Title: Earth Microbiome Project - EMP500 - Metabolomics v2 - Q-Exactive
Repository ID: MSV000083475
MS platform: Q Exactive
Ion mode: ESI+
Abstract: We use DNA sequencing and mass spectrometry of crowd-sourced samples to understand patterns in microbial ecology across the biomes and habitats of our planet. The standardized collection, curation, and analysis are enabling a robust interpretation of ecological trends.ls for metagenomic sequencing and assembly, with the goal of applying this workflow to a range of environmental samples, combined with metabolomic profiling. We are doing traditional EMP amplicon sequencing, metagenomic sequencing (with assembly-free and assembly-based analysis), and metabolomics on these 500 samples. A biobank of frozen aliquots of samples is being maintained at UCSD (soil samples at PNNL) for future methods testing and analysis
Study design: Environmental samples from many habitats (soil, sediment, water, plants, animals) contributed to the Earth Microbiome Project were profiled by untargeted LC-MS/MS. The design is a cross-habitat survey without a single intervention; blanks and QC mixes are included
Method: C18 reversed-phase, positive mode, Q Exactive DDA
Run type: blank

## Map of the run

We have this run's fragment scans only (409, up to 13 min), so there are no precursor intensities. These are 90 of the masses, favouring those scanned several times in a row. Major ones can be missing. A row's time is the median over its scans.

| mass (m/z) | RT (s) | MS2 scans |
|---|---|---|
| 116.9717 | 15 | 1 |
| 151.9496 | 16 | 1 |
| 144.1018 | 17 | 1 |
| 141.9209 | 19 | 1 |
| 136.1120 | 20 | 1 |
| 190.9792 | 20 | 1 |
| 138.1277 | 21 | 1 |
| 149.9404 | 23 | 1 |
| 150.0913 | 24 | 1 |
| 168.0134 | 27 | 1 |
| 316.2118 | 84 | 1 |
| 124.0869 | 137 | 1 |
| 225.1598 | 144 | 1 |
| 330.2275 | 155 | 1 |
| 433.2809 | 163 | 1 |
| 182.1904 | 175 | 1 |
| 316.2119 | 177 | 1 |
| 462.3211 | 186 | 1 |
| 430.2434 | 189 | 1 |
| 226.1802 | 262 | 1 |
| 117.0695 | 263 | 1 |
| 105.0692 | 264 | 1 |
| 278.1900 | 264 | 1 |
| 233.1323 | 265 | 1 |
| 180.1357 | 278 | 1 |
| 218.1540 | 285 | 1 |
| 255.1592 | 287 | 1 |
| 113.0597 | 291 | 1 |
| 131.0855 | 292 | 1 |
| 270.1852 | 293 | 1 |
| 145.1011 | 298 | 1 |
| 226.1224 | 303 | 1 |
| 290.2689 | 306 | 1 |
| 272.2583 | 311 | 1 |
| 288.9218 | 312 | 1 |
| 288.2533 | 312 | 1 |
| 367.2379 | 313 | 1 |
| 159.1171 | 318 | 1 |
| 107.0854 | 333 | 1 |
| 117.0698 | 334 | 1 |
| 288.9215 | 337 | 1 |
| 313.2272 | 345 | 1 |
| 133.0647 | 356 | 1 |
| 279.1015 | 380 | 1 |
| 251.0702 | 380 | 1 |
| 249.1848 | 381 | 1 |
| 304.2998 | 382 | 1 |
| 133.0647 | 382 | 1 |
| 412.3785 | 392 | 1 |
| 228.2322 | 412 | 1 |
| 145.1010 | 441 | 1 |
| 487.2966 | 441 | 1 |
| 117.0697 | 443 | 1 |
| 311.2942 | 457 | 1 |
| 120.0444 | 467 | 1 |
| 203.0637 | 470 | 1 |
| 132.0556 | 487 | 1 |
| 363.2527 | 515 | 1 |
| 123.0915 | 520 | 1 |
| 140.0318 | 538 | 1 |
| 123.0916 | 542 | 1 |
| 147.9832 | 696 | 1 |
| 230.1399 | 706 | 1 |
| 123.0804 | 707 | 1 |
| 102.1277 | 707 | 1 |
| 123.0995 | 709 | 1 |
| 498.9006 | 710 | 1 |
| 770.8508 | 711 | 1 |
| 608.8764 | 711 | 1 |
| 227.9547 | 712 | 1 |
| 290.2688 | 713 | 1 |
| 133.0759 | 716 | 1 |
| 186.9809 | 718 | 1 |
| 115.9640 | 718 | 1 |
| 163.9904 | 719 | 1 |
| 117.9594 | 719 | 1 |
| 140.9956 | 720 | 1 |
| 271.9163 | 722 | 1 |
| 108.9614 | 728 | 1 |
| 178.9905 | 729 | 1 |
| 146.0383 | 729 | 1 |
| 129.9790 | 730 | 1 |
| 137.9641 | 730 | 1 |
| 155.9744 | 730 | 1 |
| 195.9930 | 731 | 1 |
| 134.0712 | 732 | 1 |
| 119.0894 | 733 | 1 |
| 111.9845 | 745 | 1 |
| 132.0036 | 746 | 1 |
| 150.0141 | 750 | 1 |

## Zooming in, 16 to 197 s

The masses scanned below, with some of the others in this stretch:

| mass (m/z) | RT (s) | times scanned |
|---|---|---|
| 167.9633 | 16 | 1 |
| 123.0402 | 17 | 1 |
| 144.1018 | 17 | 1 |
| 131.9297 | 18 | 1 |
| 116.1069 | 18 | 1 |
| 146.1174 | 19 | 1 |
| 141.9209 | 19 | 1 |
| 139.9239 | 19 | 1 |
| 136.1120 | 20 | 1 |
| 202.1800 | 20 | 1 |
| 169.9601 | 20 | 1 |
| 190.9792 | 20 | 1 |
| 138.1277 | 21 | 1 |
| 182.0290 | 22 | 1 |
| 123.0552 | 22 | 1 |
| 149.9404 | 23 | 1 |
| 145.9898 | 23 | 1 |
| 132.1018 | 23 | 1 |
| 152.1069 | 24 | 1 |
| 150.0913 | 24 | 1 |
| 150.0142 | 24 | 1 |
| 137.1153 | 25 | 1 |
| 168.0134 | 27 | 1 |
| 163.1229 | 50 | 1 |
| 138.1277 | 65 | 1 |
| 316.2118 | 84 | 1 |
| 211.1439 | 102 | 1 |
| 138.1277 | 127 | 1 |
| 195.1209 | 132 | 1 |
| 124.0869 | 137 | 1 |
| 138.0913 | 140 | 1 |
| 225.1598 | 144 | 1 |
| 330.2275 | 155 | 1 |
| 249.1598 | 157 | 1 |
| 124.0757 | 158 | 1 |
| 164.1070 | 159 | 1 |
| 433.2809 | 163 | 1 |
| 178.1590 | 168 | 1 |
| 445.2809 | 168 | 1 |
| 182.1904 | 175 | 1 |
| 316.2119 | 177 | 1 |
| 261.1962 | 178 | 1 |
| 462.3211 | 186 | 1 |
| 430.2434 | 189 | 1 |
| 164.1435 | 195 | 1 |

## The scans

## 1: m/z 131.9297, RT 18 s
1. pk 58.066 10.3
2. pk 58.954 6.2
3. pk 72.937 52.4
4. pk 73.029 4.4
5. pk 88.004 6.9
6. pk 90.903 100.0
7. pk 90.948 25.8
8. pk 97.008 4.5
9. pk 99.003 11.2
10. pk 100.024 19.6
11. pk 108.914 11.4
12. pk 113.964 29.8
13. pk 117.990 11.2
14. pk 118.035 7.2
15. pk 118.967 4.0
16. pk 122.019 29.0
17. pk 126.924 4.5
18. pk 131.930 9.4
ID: Likely inorganic or metal-containing ion.

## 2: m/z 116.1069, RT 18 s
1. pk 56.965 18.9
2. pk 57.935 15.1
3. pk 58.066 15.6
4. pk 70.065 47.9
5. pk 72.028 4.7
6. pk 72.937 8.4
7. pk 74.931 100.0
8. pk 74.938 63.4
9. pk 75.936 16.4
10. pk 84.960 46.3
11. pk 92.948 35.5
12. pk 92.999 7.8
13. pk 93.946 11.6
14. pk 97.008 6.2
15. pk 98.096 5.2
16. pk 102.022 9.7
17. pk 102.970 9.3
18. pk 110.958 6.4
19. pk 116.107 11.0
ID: Ion formula C6H14NO+; adduct and structure open. Much of the strong signal is not assigned to this ion.

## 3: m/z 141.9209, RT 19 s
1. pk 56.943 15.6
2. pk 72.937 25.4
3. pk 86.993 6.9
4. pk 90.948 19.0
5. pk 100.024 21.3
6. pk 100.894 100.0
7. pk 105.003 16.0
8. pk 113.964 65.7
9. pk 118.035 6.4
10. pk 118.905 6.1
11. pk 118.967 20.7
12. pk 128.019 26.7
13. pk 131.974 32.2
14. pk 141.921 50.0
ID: Likely inorganic or metal-containing ion.

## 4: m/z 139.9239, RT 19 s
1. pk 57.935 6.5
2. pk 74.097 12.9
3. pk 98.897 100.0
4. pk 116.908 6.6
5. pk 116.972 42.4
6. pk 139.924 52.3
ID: Likely inorganic or metal-containing ion.

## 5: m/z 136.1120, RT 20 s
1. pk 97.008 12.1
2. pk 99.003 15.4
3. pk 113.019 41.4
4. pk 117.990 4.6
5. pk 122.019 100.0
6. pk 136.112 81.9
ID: Best ion formula, uncertain: C9H14N+.

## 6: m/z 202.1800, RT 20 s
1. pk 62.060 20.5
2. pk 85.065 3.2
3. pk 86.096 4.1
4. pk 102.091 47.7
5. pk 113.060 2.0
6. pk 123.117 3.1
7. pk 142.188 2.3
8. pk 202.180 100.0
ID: Likely 4-Hydroxy-1-(2-hydroxyethyl)-2,2,6,6-tetramethylpiperidine, CC1(C)CC(O)CC(C)(C)N1CCO (C11H23NO2, [M+H]+).
Annotated peaks: 202.180 = precursor; 123.117 = C9H15+; 102.091 = C5H12NO+; 86.096 = C5H12N+; 85.065 = C5H9O+; 62.060 = C2H8NO+
Ranked candidates for C11H23NO2 [M+H]+: 4-Hydroxy-1-(2-hydroxyethyl)-2,2,6,6-tetramethylpiperidine, CC1(C)CC(O)CC(C)(C)N1CCO, p=0.77; 1-(2-hydroxyethyl)-2,2,5,6-tetramethylpiperidin-4-ol, CC1C(O)CC(C)(C)N(CCO)C1C, p=0.04; 1-(2-hydroxyethyl)-2,2,5,5-tetramethylpiperidin-4-ol, CC1(C)CN(CCO)C(C)(C)CC1O, p=0.04; other, p=0.15

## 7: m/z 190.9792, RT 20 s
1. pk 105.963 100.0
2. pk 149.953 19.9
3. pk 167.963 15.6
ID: Likely inorganic or metal-containing ion.

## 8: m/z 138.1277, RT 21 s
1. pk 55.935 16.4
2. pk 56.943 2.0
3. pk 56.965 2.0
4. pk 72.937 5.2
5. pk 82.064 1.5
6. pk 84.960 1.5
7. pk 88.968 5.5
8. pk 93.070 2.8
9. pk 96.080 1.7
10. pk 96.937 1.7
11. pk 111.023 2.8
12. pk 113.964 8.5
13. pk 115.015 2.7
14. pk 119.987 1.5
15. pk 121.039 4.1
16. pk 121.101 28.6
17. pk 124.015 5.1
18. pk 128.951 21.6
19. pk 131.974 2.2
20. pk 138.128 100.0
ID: Best ion formula, uncertain: C9H16N+. This scan alone may not settle the call.

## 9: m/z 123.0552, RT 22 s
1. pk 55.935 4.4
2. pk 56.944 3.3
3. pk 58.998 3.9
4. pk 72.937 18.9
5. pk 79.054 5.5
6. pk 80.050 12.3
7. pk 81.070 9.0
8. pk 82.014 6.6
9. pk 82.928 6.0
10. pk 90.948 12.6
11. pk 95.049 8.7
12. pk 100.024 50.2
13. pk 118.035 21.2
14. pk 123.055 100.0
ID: Best ion formula, uncertain: C6H7N2O+.

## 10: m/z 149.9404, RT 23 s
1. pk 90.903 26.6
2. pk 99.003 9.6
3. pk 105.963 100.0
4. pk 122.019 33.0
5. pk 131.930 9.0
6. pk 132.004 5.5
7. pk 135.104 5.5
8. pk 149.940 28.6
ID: Probably not a sample metabolite as such: iron adduct ion, FeC2H5NOCl+. This scan alone may not settle the call.

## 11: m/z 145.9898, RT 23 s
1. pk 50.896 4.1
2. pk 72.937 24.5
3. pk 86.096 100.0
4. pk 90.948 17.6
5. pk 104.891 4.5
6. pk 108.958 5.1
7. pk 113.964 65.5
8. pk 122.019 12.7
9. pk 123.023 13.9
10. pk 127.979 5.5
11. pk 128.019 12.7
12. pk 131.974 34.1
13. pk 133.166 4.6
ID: Probably not a sample metabolite as such: iron adduct ion, FeC3H8NO2+.

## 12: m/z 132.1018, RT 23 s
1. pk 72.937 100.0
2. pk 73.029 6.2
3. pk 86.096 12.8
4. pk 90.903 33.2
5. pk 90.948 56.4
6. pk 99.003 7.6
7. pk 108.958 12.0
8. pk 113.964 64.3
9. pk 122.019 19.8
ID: Ion formula C6H14NO2+; adduct and structure open. Much of the strong signal is not assigned to this ion.

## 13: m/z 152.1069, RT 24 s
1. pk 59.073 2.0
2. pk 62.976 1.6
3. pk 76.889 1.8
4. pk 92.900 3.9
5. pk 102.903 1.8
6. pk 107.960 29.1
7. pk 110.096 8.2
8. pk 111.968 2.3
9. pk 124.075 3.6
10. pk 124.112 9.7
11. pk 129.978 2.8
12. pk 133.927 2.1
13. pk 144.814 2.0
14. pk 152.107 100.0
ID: Best ion formula, uncertain: C9H14NO+.

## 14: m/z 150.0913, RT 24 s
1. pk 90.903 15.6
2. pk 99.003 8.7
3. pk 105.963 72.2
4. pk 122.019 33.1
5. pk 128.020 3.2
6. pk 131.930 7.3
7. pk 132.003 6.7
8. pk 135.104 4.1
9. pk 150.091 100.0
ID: Best ion formula, uncertain: C9H12NO+.

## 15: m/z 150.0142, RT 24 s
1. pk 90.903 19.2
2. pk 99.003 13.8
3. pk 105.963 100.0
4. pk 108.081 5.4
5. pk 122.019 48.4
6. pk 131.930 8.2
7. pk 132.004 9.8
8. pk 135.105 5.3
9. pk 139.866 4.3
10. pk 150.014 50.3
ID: Precursor loses CO to 122.019.

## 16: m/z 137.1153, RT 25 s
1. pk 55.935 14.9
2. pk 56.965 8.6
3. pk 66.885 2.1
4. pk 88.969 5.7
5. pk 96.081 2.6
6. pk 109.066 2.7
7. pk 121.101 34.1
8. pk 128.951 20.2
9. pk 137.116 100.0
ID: Best ion formula, uncertain: C9H14N+. The selected precursor is its M+1 isotope peak.

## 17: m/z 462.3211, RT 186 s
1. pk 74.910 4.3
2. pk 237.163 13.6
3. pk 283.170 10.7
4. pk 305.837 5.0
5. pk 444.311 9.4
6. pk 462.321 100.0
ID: Ion formula C27H44NO5+; adduct and structure open.
Annotated peaks: 462.321 = precursor; 444.311 = C27H42NO4+; 237.163 = C18H21+
Ranked candidates for C27H43NO5 [M+H]+: CCC(C)(C)C(=O)OC1CC(C(=O)N(C)C)C=C2C=CC(C)C(CCC3CC(O)CCO3)C21, p=0.10; CC1CCC2(OC1)OC1CC3C4CC(=O)C5(O)CC(O)C(N)CC5(C)C4CCC3(C)C1C2C, p=0.04; other, p=0.86

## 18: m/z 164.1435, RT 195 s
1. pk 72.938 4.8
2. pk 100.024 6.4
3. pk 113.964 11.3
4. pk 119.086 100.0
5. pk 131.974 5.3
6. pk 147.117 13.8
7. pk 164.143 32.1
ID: Ion formula C11H18N+; adduct and structure open. Likely class: Benzene and substituted derivatives.
Annotated peaks: 164.143 = precursor; 147.117 = C11H15+; 119.086 = C9H11+

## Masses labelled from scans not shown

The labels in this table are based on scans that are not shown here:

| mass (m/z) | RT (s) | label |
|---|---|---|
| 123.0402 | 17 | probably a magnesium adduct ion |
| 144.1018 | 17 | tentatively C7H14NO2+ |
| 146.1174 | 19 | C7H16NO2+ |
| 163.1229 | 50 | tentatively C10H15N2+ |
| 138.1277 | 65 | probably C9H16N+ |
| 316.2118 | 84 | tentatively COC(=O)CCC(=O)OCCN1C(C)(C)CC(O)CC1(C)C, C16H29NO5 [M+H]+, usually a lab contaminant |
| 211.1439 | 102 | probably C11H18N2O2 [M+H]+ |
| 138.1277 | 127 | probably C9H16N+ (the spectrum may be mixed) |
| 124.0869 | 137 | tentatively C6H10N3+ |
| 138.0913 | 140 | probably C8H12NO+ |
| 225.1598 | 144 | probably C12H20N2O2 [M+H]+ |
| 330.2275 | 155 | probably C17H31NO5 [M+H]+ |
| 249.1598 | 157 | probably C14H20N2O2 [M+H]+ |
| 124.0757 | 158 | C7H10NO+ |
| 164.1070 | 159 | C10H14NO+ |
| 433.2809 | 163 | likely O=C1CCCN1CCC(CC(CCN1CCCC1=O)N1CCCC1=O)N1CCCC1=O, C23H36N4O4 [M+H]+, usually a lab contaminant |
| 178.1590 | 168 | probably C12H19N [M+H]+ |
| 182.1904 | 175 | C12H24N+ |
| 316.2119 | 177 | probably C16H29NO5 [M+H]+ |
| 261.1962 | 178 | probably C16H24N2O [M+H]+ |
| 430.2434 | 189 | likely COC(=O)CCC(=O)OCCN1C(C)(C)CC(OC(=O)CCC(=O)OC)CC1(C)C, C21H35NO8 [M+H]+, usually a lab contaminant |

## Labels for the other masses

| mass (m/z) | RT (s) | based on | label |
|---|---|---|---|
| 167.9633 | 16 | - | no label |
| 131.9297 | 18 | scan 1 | probably an inorganic or metal-containing ion |
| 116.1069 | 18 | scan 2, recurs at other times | probably C6H14NO+ (the spectrum may be mixed) (perhaps background, or a peak's tail) |
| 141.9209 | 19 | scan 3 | probably an inorganic or metal-containing ion |
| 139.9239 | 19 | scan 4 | probably an inorganic or metal-containing ion |
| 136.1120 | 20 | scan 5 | tentatively C9H14N+ |
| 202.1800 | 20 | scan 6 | likely 4-Hydroxy-1-(2-hydroxyethyl)-2,2,6,6-tetramethylpiperidine, C11H23NO2 [M+H]+, usually a lab contaminant |
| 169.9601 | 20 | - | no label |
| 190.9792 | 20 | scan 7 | probably an inorganic or metal-containing ion |
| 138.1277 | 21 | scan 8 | tentatively C9H16N+ |
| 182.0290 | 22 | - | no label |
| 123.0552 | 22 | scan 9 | tentatively C6H7N2O+ |
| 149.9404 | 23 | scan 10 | probably an iron adduct ion |
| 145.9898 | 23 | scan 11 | probably an iron adduct ion |
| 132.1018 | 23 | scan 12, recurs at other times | probably C6H14NO2+ (the spectrum may be mixed) (perhaps background, or a peak's tail) |
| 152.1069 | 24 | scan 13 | tentatively C9H14NO+ |
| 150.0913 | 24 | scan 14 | tentatively C9H12NO+ |
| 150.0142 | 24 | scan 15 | no label |
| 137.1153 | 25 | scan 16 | perhaps an isotope peak of C9H14N+ |
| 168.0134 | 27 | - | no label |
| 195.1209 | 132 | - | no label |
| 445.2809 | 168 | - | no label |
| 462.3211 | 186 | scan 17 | C27H44NO5+ |
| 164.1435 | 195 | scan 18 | C11H18N+ |